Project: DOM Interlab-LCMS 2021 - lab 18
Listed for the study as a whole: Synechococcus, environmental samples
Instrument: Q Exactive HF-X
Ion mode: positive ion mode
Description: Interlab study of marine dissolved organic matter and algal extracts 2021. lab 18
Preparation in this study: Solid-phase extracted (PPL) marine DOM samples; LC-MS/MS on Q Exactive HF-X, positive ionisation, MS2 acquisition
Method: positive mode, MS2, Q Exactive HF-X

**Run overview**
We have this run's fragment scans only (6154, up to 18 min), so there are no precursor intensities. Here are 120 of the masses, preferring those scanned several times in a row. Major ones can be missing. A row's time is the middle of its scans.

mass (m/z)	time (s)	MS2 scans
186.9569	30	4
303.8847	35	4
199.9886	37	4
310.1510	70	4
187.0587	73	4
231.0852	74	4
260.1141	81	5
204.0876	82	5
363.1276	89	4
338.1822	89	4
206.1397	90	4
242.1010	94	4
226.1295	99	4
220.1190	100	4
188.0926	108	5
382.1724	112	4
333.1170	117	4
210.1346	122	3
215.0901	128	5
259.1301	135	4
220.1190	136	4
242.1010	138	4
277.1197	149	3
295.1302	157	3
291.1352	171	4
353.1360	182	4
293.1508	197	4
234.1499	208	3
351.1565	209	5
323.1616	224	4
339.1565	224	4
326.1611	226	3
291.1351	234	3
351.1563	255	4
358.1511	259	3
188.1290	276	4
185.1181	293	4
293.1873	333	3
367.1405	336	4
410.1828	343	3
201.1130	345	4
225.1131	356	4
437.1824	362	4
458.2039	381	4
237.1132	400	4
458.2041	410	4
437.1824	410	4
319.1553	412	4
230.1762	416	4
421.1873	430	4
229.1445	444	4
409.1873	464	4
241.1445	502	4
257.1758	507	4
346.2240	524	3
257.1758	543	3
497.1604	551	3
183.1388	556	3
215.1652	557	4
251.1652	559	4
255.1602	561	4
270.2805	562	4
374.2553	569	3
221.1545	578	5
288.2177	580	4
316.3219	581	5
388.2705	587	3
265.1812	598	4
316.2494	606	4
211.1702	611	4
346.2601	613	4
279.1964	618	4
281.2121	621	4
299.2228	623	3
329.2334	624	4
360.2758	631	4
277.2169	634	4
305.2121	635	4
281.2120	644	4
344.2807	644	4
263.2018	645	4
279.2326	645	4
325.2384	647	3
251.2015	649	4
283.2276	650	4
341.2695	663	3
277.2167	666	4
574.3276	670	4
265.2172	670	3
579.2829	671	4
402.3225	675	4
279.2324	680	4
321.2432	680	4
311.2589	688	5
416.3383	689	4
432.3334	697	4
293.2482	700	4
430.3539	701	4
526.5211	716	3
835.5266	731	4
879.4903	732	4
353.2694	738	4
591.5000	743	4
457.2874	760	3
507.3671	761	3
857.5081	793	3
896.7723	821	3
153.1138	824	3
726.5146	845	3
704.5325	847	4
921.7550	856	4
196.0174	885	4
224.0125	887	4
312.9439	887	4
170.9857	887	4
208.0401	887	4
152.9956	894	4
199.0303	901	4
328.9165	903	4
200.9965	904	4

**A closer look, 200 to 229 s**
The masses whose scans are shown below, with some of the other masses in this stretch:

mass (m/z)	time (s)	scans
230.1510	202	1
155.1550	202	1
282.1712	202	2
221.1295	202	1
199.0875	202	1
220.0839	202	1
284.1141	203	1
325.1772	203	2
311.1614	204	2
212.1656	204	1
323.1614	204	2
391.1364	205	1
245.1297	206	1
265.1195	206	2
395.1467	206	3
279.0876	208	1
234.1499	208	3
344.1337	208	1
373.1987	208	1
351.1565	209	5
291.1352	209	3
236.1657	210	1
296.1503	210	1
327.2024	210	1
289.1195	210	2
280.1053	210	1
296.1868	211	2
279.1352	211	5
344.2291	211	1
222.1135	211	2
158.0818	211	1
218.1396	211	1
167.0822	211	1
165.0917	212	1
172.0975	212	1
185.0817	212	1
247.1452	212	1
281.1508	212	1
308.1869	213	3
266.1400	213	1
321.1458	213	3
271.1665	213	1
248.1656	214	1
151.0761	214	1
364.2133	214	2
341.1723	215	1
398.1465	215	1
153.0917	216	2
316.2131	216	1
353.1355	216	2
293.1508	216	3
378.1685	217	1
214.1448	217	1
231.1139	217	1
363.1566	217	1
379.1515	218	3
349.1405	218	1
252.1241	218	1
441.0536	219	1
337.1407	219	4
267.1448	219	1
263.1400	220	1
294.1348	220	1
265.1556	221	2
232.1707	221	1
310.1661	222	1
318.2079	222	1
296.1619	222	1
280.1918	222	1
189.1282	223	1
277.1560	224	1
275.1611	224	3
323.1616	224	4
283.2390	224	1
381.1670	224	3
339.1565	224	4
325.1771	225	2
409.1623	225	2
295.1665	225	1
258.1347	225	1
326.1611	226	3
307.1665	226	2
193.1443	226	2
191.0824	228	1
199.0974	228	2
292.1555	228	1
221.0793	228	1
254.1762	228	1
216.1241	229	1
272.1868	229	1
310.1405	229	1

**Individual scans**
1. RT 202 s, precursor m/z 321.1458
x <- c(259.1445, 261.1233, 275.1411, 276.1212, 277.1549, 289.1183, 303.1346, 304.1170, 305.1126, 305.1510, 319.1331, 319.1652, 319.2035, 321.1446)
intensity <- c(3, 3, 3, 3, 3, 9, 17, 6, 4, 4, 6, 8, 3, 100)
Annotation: Tentative composition C16H21N2O5+. (p = 0.89).
Assigned peaks:
- 259.1445 C15H19N2O2+ (CH2O3 lost)
- 261.1233 C14H17N2O3+ (C2H4O2 lost)
- 275.1411 C15H19N2O3+ (CH2O2 lost)
- 277.1549 C15H21N2O3+ (CO2 lost)
- 289.1183 C15H17N2O4+ (CH4O lost)
- 303.1346 C16H19N2O4+ (H2O lost)
- 304.1170 C16H18NO5+ (NH3 lost)
- 305.1126 C15H17N2O5+ (CH4 lost)
- 321.1446 C16H21N2O5+ (precursor)

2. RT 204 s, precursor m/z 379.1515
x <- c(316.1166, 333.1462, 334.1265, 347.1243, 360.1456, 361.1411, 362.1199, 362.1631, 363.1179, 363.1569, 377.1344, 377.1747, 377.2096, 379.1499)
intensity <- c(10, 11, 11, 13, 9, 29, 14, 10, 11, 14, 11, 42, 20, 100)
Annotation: Tentative composition C18H23N2O7+. (p = 0.54).
Assigned peaks:
- 333.1462 C17H21N2O5+ (CH2O2 lost)
- 347.1243 C17H19N2O6+ (CH4O lost)
- 361.1411 C18H21N2O6+ (H2O lost)
- 363.1179 C17H19N2O7+ (CH4 lost)
- 379.1499 C18H23N2O7+ (precursor)

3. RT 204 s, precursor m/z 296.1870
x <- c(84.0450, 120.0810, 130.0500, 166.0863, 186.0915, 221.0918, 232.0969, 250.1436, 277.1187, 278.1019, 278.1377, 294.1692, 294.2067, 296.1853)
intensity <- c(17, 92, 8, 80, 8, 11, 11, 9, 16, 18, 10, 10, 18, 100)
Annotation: C16H26NO4+; most likely C16H25NO4 as [M+H]+. No structure assigned. (p = 0.83).
Assigned peaks:
- 84.0450 C4H6NO+
- 120.0810 C8H10N+
- 130.0500 C5H8NO3+
- 166.0863 C9H12NO2+
- 250.1436 C14H20NO3+ (C2H6O lost)
- 296.1853 C16H26NO4+ (precursor)

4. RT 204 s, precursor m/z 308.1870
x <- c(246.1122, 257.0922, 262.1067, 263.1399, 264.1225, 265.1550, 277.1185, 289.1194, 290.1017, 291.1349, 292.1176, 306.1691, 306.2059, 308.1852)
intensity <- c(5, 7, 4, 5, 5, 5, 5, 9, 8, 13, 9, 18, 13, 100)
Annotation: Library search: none. No formula scored well.

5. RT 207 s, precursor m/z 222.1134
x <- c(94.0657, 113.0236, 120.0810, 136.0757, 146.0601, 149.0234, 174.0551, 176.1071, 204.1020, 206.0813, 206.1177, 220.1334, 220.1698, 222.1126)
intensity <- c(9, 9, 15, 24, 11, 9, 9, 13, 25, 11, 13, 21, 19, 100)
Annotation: C12H16NO3+; most likely C12H15NO3 as [M+H]+. No structure assigned. (p = 0.82).
Assigned peaks:
- 94.0657 C6H8N+
- 113.0236 C5H5O3+
- 120.0810 C8H10N+
- 136.0757 C8H10NO+ (C4H6O2 lost)
- 146.0601 C9H8NO+ (C3H8O2 lost)
- 149.0234 C8H5O3+ (C4H11N lost)
- 174.0551 C10H8NO2+
- 176.1071 C11H14NO+ (CH2O2 lost)
- 204.1020 C12H14NO2+ (H2O lost)
- 206.0813 C11H12NO3+ (CH4 lost)
- 222.1126 C12H16NO3+ (precursor)

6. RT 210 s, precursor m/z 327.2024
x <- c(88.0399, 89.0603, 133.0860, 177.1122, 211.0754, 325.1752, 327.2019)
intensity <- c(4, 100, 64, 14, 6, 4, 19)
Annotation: [M+H]+ of C14H30O8: heptaethylene glycol, OCCOCCOCCOCCOCCOCCOCCO. (p = 0.93).
Chance of each structure for C14H30O8 [M+H]+:
- heptaethylene glycol, OCCOCCOCCOCCOCCOCCOCCO (0.93)
- other (0.07)
Assigned peaks:
- 89.0603 C4H9O2+ from *CCOCCO
- 133.0860 C6H13O3+ from *CCOCCOCCO
- 177.1122 C8H17O4+ from *CCOCCOCCOCCO
- 327.2019 C14H31O8+ (precursor)

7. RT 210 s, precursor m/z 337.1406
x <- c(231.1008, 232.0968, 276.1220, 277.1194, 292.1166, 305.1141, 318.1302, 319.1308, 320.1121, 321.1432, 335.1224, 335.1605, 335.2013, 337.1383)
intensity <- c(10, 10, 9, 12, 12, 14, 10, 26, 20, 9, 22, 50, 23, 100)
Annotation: Tentative composition C16H21N2O6+. (p = 0.52).
Assigned peaks:
- 231.1008 C14H15O3+
- 232.0968 C13H14NO3+
- 276.1220 C15H18NO4+ (CH3NO2 lost)
- 277.1194 C14H17N2O4+ (C2H4O2 lost)
- 305.1141 C15H17N2O5+ (CH4O lost)
- 319.1308 C16H19N2O5+ (H2O lost)
- 320.1121 C16H18NO6+ (NH3 lost)
- 337.1383 C16H21N2O6+ (precursor)

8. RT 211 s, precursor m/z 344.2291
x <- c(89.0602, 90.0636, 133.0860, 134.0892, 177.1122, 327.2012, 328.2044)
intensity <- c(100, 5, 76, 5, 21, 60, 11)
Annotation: Comes out with scan 6, and together they fit one molecule, C14H30O8, as [M+H]+ there and [M+NH4]+ here. [M+NH4]+ of C14H30O8: heptaethylene glycol, OCCOCCOCCOCCOCCOCCOCCO. (p = 0.96). Likely class: Organooxygen compounds.
Chance of each structure for C14H30O8 [M+NH4]+:
- heptaethylene glycol, OCCOCCOCCOCCOCCOCCOCCO (0.96)
- other (0.04)
Assigned peaks:
- 89.0602 C4H9O2+ from *CCOCCO
- 133.0860 C6H13O3+ from *CCOCCOCCO
- 177.1122 C8H17O4+ from *CCOCCOCCOCCO
- 327.2012 C14H31O8+ (NH3 lost)

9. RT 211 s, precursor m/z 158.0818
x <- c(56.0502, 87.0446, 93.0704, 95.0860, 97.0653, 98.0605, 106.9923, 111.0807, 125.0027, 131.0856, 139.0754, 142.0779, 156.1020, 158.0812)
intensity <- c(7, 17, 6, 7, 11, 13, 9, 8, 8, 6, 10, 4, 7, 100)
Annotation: C7H12NO3+; most likely C7H11NO3 as [M+H]+. No structure assigned.

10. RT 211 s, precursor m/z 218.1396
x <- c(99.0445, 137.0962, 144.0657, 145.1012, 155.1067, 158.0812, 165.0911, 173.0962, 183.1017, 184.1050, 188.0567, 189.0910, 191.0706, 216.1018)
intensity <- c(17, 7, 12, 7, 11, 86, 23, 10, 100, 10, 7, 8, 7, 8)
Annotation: Ion formula C10H20NO4+; adduct and structure open. (p = 1.00).
Assigned peaks:
- 99.0445 C5H7O2+
- 137.0962 C9H13O+
- 155.1067 C9H15O2+ (CH5NO2 lost)
- 158.0812 C7H12NO3+ (C3H8O lost)
- 165.0911 C10H13O2+ (2 H2O + NH3 lost)
- 183.1017 C10H15O3+ (H2O + NH3 lost)

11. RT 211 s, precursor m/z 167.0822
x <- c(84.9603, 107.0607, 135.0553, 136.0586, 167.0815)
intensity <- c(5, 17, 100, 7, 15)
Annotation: C8H11N2O2+; most likely C8H10N2O2 as [M+H]+. No structure assigned. (p = 0.98).
Assigned peaks:
- 107.0607 C6H7N2+ (C2H4O2 lost)
- 135.0553 C7H7N2O+ (CH4O lost)
- 167.0815 C8H11N2O2+ (precursor)

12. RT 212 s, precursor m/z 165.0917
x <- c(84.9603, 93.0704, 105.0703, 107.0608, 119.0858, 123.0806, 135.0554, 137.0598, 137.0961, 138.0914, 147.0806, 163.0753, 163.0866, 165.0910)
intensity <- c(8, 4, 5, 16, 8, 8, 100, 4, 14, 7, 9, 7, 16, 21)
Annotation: C10H13O2+; most likely C10H12O2 as [M+H]+. No structure assigned. Some main peaks are unassigned, so the spectrum may be mixed.

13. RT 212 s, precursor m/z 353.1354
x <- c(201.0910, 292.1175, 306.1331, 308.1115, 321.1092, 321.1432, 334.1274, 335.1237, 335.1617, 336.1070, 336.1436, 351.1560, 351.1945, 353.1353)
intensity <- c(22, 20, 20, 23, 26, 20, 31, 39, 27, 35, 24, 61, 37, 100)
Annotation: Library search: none. No formula scored well. Neutral losses: NH3 to 336.1070, H2O to 335.1237, CH4O to 321.1092.

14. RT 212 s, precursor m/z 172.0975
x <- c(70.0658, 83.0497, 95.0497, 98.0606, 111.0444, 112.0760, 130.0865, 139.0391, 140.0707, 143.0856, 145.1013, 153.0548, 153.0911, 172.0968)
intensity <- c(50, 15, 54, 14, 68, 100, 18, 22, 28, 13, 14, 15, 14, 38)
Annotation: C8H14NO3+; most likely C8H13NO3 as [M+H]+. No structure assigned. (p = 0.86).
Assigned peaks:
- 70.0658 C4H8N+
- 83.0497 C5H7O+ (C3H7NO2 lost)
- 95.0497 C6H7O+ (C2H7NO2 lost)
- 98.0606 C5H8NO+ (C3H6O2 lost)
- 111.0444 C6H7O2+ (C2H7NO lost)
- 112.0760 C6H10NO+ (C2H4O2 lost)
- 130.0865 C6H12NO2+ (C2H2O lost)
- 140.0707 C7H10NO2+ (CH4O lost)
- 172.0968 C8H14NO3+ (precursor)

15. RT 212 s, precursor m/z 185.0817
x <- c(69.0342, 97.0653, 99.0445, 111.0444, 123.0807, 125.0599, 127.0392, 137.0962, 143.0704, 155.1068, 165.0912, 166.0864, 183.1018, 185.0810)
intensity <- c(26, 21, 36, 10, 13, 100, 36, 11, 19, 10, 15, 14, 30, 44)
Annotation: C9H13O4+; most likely C9H12O4 as [M+H]+. No structure assigned. (p = 0.90).
Assigned peaks:
- 69.0342 C4H5O+
- 97.0653 C6H9O+ (C3H4O3 lost)
- 99.0445 C5H7O2+ (C4H6O2 lost)
- 111.0444 C6H7O2+ (C3H6O2 lost)
- 123.0807 C8H11O+ (CH2O3 lost)
- 125.0599 C7H9O2+ (C2H4O2 lost)
- 127.0392 C6H7O3+ (C3H6O lost)
- 143.0704 C7H11O3+ (C2H2O lost)
- 185.0810 C9H13O4+ (precursor)

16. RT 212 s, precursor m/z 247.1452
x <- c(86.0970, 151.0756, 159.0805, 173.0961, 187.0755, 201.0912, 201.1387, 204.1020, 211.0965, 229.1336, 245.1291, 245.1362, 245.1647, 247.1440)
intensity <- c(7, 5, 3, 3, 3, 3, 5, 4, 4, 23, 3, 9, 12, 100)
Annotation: Tentative composition C14H19N2O2+. (p = 0.82).
Assigned peaks:
- 86.0970 C5H12N+
- 151.0756 C9H11O2+ (C5H8N2 lost)
- 159.0805 C11H11O+ (C3H8N2O lost)
- 173.0961 C12H13O+ (C2H6N2O lost)
- 187.0755 C12H11O2+ (C2H8N2 lost)
- 201.0912 C13H13O2+ (CH6N2 lost)
- 201.1387 C13H17N2+ (CH2O2 lost)
- 204.1020 C12H14NO2+ (C2H5N lost)
- 229.1336 C14H17N2O+ (H2O lost)
- 247.1440 C14H19N2O2+ (precursor)

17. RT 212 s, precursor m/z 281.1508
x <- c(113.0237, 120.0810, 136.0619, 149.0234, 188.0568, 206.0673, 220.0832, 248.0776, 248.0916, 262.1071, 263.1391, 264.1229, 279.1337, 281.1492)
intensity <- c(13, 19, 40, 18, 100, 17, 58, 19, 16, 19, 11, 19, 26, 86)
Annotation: Ion formula C14H21N2O4+; adduct and structure open. This ion alone may not settle the call.

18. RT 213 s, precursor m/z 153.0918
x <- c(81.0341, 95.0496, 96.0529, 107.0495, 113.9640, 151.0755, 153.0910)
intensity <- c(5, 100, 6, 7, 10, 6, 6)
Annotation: Ion formula C9H13O2+; adduct and structure open. (p = 1.00).
Assigned peaks:
- 81.0341 C5H5O+ (C4H8O lost)
- 95.0496 C6H7O+ (C3H6O lost)
- 107.0495 C7H7O+ (C2H6O lost)
- 153.0910 C9H13O2+ (precursor)

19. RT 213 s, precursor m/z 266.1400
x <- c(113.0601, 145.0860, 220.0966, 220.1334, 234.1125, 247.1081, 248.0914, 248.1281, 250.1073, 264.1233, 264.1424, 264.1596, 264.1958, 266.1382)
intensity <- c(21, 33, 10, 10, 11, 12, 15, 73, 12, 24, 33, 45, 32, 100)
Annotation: Ion formula C14H20NO4+; adduct and structure open. (p = 1.00).
Assigned peaks:
- 113.0601 C6H9O2+
- 145.0860 C7H13O3+
- 220.0966 C12H14NO3+ (C2H6O lost)
- 220.1334 C13H18NO2+ (CH2O2 lost)
- 234.1125 C13H16NO3+ (CH4O lost)
- 248.1281 C14H18NO3+ (H2O lost)
- 250.1073 C13H16NO4+ (CH4 lost)
- 266.1382 C14H20NO4+ (precursor)

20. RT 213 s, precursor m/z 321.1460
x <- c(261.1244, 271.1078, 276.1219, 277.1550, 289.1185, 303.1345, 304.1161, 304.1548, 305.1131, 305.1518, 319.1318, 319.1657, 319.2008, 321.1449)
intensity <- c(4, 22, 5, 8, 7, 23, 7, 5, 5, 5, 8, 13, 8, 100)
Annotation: Ion formula C16H21N2O5+; adduct and structure open. (p = 0.93).
Assigned peaks:
- 261.1244 C14H17N2O3+ (C2H4O2 lost)
- 271.1078 C15H15N2O3+
- 277.1550 C15H21N2O3+ (CO2 lost)
- 289.1185 C15H17N2O4+ (CH4O lost)
- 303.1345 C16H19N2O4+ (H2O lost)
- 305.1131 C15H17N2O5+ (CH4 lost)
- 321.1449 C16H21N2O5+ (precursor)

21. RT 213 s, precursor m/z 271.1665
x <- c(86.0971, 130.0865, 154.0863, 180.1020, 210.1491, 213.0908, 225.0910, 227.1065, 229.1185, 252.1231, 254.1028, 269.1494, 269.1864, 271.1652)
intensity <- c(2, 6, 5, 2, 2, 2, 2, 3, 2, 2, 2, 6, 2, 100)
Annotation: Tentative composition C13H23N2O4+. This spectrum alone may not be enough to confirm it.

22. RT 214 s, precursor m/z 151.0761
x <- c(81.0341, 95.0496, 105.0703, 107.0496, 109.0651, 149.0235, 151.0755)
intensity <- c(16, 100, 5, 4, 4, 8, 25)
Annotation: Ion formula C9H11O2+; adduct and structure open. (p = 1.00).
Assigned peaks:
- 81.0341 C5H5O+ (C4H6O lost)
- 95.0496 C6H7O+ (C3H4O lost)
- 105.0703 C8H9+ (CH2O2 lost)
- 107.0496 C7H7O+ (C2H4O lost)
- 109.0651 C7H9O+ (C2H2O lost)
- 151.0755 C9H11O2+ (precursor)

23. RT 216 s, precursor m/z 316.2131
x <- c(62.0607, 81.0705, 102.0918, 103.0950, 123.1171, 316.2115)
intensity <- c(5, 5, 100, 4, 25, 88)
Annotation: C16H30NO5+; most likely C16H29NO5 as [M+H]+. No structure assigned. (p = 0.92). Likely class: Fatty Acyls.
Chance of each structure for C16H29NO5 [M+H]+:
- COC(=O)CCC(=O)OCCN1C(C)(C)CC(O)CC1(C)C (0.11)
- CC1(C)CC(OC(=O)CCCC(=O)O)CC(C)(C)N1CCO (in silico) (0.03)
- COC(=O)CCC(=O)OC1CC(C)(C)N(CCO)C(C)(C)C1 (in silico) (0.03)
- other (0.83)
Assigned peaks:
- 62.0607 C2H8NO+
- 81.0705 C6H9+
- 102.0918 C5H12NO+
- 123.1171 C9H15+
- 316.2115 C16H30NO5+ (precursor)

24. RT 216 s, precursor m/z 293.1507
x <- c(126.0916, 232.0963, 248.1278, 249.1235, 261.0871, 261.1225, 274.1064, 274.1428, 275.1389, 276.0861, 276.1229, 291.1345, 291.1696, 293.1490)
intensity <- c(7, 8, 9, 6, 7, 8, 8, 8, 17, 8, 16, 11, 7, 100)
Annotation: C15H21N2O4+; most likely C15H20N2O4 as [M+H]+. No structure assigned. (p = 0.79).
Assigned peaks:
- 126.0916 C7H12NO+
- 232.0963 C13H14NO3+ (C2H7NO lost)
- 248.1278 C14H18NO3+ (CH3NO lost)
- 249.1235 C13H17N2O3+ (C2H4O lost)
- 261.1225 C14H17N2O3+ (CH4O lost)
- 275.1389 C15H19N2O3+ (H2O lost)
- 276.1229 C15H18NO4+ (NH3 lost)
- 293.1490 C15H21N2O4+ (precursor)

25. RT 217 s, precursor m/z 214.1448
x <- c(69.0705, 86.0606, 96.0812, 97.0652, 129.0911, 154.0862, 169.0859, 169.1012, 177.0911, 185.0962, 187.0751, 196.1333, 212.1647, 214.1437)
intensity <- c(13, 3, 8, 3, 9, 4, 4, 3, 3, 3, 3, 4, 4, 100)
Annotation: Ion formula C11H20NO3+; adduct and structure open. (p = 1.00).
Assigned peaks:
- 69.0705 C5H9+
- 86.0606 C4H8NO+
- 96.0812 C6H10N+
- 97.0652 C6H9O+
- 129.0911 C7H13O2+ (C4H7NO lost)
- 154.0862 C8H12NO2+ (C3H8O lost)
- 169.0859 C9H13O3+ (C2H7N lost)
- 196.1333 C11H18NO2+ (H2O lost)
- 214.1437 C11H20NO3+ (precursor)

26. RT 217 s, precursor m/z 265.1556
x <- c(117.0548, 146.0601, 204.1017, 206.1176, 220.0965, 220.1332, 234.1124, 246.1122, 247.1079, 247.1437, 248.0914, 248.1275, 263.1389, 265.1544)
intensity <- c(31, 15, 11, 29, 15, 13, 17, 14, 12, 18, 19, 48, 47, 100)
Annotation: Ion formula C14H21N2O3+; adduct and structure open. (p = 0.99).
Assigned peaks:
- 117.0548 C5H9O3+
- 146.0601 C9H8NO+
- 204.1017 C12H14NO2+ (C2H7NO lost)
- 206.1176 C12H16NO2+ (C2H5NO lost)
- 220.0965 C12H14NO3+ (C2H7N lost)
- 220.1332 C13H18NO2+ (CH3NO lost)
- 234.1124 C13H16NO3+ (CH5N lost)
- 247.1437 C14H19N2O2+ (H2O lost)
- 248.1275 C14H18NO3+ (NH3 lost)
- 265.1544 C14H21N2O3+ (precursor)

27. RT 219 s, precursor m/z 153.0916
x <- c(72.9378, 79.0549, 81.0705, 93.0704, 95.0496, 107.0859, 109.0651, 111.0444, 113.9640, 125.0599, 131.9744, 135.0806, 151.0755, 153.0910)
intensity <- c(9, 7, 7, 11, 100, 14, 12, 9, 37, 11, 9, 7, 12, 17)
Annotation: Ion formula C9H13O2+; adduct and structure open. (p = 1.00).
Assigned peaks:
- 79.0549 C6H7+ (C3H6O2 lost)
- 81.0705 C6H9+ (C3H4O2 lost)
- 93.0704 C7H9+ (C2H4O2 lost)
- 95.0496 C6H7O+ (C3H6O lost)
- 107.0859 C8H11+ (CH2O2 lost)
- 109.0651 C7H9O+ (C2H4O lost)
- 111.0444 C6H7O2+ (C3H6 lost)
- 125.0599 C7H9O2+ (C2H4 lost)
- 135.0806 C9H11O+ (H2O lost)
- 153.0910 C9H13O2+ (precursor)

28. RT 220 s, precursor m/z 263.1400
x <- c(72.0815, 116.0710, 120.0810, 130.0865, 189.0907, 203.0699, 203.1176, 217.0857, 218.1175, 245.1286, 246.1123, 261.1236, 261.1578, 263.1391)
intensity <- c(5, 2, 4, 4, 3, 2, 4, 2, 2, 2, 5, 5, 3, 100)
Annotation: Tentative composition C14H19N2O3+. (p = 0.81).
Assigned peaks:
- 72.0815 C4H10N+
- 116.0710 C5H10NO2+
- 120.0810 C8H10N+
- 130.0865 C6H12NO2+
- 189.0907 C12H13O2+ (C2H6N2O lost)
- 203.0699 C12H11O3+ (C2H8N2 lost)
- 203.1176 C12H15N2O+ (C2H4O2 lost)
- 217.0857 C13H13O3+ (CH6N2 lost)
- 218.1175 C13H16NO2+ (CH3NO lost)
- 245.1286 C14H17N2O2+ (H2O lost)
- 246.1123 C14H16NO3+ (NH3 lost)
- 263.1391 C14H19N2O3+ (precursor)

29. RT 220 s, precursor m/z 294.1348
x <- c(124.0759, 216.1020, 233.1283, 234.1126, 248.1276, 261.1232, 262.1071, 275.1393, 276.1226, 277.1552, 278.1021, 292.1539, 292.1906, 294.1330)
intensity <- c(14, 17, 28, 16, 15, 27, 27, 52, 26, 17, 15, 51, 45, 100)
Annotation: Tentative composition C15H20NO5+.

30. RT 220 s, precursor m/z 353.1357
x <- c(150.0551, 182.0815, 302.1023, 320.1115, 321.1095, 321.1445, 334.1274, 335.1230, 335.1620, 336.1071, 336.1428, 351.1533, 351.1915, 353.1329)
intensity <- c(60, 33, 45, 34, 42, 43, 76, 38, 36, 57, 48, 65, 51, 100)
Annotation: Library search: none. No formula scored well. Neutral losses: CH4O to 321.1095, C8H13NO5 to 150.0551.

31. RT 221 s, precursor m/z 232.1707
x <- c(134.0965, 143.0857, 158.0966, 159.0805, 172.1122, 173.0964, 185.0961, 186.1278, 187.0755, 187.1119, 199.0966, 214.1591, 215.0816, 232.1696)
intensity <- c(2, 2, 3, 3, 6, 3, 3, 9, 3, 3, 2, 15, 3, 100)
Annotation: C15H22NO+; most likely C15H21NO as [M+H]+. No structure assigned. (p = 0.75).
Assigned peaks:
- 134.0965 C9H12N+ (C6H10O lost)
- 143.0857 C11H11+ (C4H11NO lost)
- 158.0966 C11H12N+ (C4H10O lost)
- 159.0805 C11H11O+ (C4H11N lost)
- 172.1122 C12H14N+ (C3H8O lost)
- 173.0964 C12H13O+ (C3H9N lost)
- 186.1278 C13H16N+ (C2H6O lost)
- 187.1119 C13H15O+ (C2H7N lost)
- 214.1591 C15H20N+ (H2O lost)
- 232.1696 C15H22NO+ (precursor)

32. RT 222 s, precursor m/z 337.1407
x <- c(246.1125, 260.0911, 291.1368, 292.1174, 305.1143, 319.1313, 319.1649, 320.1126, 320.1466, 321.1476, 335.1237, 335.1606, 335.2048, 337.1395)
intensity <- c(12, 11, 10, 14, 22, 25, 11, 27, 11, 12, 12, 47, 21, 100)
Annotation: Tentative composition C16H21N2O6+. (p = 0.75).
Assigned peaks:
- 246.1125 C14H16NO3+ (C2H5NO3 lost)
- 260.0911 C14H14NO4+ (C2H7NO2 lost)
- 292.1174 C15H18NO5+ (CH3NO lost)
- 305.1143 C15H17N2O5+ (CH4O lost)
- 319.1313 C16H19N2O5+ (H2O lost)
- 320.1126 C16H18NO6+ (NH3 lost)
- 337.1395 C16H21N2O6+ (precursor)

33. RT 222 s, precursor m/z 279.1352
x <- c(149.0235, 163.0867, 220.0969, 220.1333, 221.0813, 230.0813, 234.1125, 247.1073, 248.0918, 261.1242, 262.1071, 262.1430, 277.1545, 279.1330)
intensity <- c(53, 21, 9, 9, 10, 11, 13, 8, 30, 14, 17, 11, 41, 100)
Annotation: Ion formula C14H19N2O4+; adduct and structure open. (p = 0.97).
Assigned peaks:
- 149.0235 C8H5O3+
- 163.0867 C9H11N2O+
- 220.0969 C12H14NO3+ (C2H5NO lost)
- 220.1333 C13H18NO2+ (CHNO2 lost)
- 221.0813 C12H13O4+ (C2H6N2 lost)
- 230.0813 C13H12NO3+
- 234.1125 C13H16NO3+ (CH3NO lost)
- 247.1073 C13H15N2O3+ (CH4O lost)
- 248.0918 C13H14NO4+ (CH5N lost)
- 261.1242 C14H17N2O3+ (H2O lost)
- 262.1071 C14H16NO4+ (NH3 lost)
- 279.1330 C14H19N2O4+ (precursor)

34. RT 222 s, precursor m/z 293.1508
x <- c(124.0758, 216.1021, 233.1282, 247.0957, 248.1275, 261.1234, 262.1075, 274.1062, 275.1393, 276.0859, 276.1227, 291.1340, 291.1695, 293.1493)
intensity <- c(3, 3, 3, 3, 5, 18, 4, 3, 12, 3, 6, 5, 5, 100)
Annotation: Ion formula C15H21N2O4+; adduct and structure open. (p = 0.98).
Assigned peaks:
- 124.0758 C7H10NO+
- 216.1021 C13H14NO2+ (C2H7NO2 lost)
- 233.1282 C13H17N2O2+ (C2H4O2 lost)
- 247.0957 C14H15O4+ (CH6N2 lost)
- 248.1275 C14H18NO3+ (CH3NO lost)
- 261.1234 C14H17N2O3+ (CH4O lost)
- 262.1075 C14H16NO4+ (CH5N lost)
- 275.1393 C15H19N2O3+ (H2O lost)
- 276.1227 C15H18NO4+ (NH3 lost)
- 293.1493 C15H21N2O4+ (precursor)

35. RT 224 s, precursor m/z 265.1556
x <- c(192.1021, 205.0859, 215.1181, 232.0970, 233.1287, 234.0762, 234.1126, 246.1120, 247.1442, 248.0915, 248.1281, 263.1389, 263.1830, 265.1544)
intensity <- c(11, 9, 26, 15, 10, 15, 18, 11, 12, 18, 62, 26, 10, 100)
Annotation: Ion formula C14H21N2O3+; adduct and structure open. (p = 0.99).
Assigned peaks:
- 192.1021 C11H14NO2+ (C3H7NO lost)
- 205.0859 C12H13O3+ (C2H8N2 lost)
- 215.1181 C13H15N2O+
- 233.1287 C13H17N2O2+ (CH4O lost)
- 234.1126 C13H16NO3+ (CH5N lost)
- 247.1442 C14H19N2O2+ (H2O lost)
- 248.1281 C14H18NO3+ (NH3 lost)
- 265.1544 C14H21N2O3+ (precursor)

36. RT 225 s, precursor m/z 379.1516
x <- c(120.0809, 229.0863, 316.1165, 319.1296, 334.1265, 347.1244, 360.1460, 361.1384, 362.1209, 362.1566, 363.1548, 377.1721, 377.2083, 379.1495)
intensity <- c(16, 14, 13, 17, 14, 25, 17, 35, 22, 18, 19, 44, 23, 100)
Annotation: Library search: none. No formula scored well. Neutral losses: CH4O to 347.1244, C2H4O2 to 319.1296. Small ions: 120.0809 C8H10N+. Commonly read as 120.0809 (phenylalanine immonium), though other structures fit.

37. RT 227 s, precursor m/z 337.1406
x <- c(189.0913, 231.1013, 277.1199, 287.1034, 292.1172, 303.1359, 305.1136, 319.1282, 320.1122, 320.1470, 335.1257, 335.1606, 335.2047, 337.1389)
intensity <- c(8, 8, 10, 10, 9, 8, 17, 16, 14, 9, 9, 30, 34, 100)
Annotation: Tentative composition C16H21N2O6+. (p = 0.75).
Assigned peaks:
- 189.0913 C12H13O2+
- 231.1013 C14H15O3+
- 277.1199 C14H17N2O4+ (C2H4O2 lost)
- 287.1034 C15H15N2O4+
- 292.1172 C15H18NO5+ (CH3NO lost)
- 305.1136 C15H17N2O5+ (CH4O lost)
- 319.1282 C16H19N2O5+ (H2O lost)
- 320.1122 C16H18NO6+ (NH3 lost)
- 337.1389 C16H21N2O6+ (precursor)

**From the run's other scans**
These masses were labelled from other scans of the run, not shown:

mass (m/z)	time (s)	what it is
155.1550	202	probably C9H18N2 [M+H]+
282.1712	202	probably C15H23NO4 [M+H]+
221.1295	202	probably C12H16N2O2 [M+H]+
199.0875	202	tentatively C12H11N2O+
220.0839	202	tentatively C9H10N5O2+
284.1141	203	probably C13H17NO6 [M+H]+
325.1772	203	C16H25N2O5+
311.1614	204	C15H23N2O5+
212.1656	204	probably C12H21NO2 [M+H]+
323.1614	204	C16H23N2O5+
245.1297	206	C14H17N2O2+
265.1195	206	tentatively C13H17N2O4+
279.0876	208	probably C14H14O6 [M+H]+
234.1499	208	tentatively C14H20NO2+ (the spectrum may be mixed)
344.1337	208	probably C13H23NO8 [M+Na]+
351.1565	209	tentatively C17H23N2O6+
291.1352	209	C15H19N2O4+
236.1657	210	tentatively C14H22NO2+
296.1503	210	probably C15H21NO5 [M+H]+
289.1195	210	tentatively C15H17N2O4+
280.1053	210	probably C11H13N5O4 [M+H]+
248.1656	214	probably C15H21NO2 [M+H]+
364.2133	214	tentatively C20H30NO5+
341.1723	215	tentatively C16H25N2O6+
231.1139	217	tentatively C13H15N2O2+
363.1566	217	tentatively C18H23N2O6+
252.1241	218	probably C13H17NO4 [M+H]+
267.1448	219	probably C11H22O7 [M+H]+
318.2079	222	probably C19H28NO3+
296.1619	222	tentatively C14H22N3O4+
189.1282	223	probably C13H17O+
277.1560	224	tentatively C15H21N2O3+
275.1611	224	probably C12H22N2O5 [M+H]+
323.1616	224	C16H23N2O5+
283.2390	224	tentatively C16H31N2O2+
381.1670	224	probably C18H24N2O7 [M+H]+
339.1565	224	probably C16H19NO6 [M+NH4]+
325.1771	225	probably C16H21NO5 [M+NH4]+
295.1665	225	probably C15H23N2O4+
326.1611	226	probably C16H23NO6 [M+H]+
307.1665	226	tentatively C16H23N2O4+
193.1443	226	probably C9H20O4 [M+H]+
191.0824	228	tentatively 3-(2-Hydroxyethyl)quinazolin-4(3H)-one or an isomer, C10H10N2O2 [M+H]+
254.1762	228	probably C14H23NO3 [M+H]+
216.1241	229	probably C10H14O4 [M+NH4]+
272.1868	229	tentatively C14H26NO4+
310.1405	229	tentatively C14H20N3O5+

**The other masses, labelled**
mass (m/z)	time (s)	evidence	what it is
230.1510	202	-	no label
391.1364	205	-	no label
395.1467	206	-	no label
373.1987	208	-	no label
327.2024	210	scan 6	heptaethylene glycol, C14H30O8 [M+H]+, usually a lab contaminant
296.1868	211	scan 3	probably C16H25NO4 [M+H]+
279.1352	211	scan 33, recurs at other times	C14H19N2O4+ (perhaps background, or a peak's tail)
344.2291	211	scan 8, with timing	probably [M+NH4]+ of the molecule that gives 327.2024 (heptaethylene glycol), usually a lab contaminant
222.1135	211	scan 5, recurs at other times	probably C12H15NO3 [M+H]+ (perhaps background, or a peak's tail)
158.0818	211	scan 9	probably C7H11NO3 [M+H]+
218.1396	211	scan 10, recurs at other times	C10H20NO4+ (perhaps background, or a peak's tail)
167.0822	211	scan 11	probably C8H10N2O2 [M+H]+
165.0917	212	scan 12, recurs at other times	probably C10H12O2 [M+H]+ (the spectrum may be mixed) (perhaps background, or a peak's tail)
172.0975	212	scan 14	probably C8H13NO3 [M+H]+
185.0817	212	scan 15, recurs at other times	probably C9H12O4 [M+H]+ (perhaps background, or a peak's tail)
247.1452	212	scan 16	tentatively C14H19N2O2+
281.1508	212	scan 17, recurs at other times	probably C14H21N2O4+ (perhaps background, or a peak's tail)
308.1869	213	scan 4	no label
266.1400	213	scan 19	C14H20NO4+
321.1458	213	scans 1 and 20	tentatively C16H21N2O5+
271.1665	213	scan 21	tentatively C13H23N2O4+
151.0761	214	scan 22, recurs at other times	C9H11O2+ (perhaps background, or a peak's tail)
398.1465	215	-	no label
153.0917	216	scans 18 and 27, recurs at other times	C9H13O2+ (perhaps background, or a peak's tail)
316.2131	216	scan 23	probably C16H29NO5 [M+H]+
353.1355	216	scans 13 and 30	no label
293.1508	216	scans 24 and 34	probably C15H20N2O4 [M+H]+
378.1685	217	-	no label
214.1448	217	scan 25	C11H20NO3+
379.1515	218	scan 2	tentatively C18H23N2O7+
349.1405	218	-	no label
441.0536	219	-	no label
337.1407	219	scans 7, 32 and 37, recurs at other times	tentatively C16H21N2O6+ (perhaps background, or a peak's tail)
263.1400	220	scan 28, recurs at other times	tentatively C14H19N2O3+ (perhaps background, or a peak's tail)
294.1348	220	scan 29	tentatively C15H20NO5+
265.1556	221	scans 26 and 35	C14H21N2O3+
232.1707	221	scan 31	probably C15H21NO [M+H]+
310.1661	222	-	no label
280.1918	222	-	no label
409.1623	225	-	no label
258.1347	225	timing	probably [M+H-NH3]+ of the molecule that gives 275.1611 (C12H22N2O5)
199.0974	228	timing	probably [M+H]+ of the molecule that gives 216.1241 (C10H14O4)
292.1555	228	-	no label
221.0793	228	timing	probably [M+Na]+ of the molecule that gives 216.1241 (C10H14O4)

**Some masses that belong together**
- At 210 s, 2 masses probably come from one molecule, heptaethylene glycol (C14H30O8), usually a lab contaminant: 327.2024 [M+H]+ and 344.2291 [M+NH4]+.
- At 224 s, 2 masses probably come from one molecule, C12H22N2O5: 275.1611 [M+H]+ and 258.1347 [M+H-NH3]+.
- At 229 s, 3 masses probably come from one molecule, C10H14O4: 216.1241 [M+NH4]+, 199.0974 [M+H]+ and 221.0793 [M+Na]+.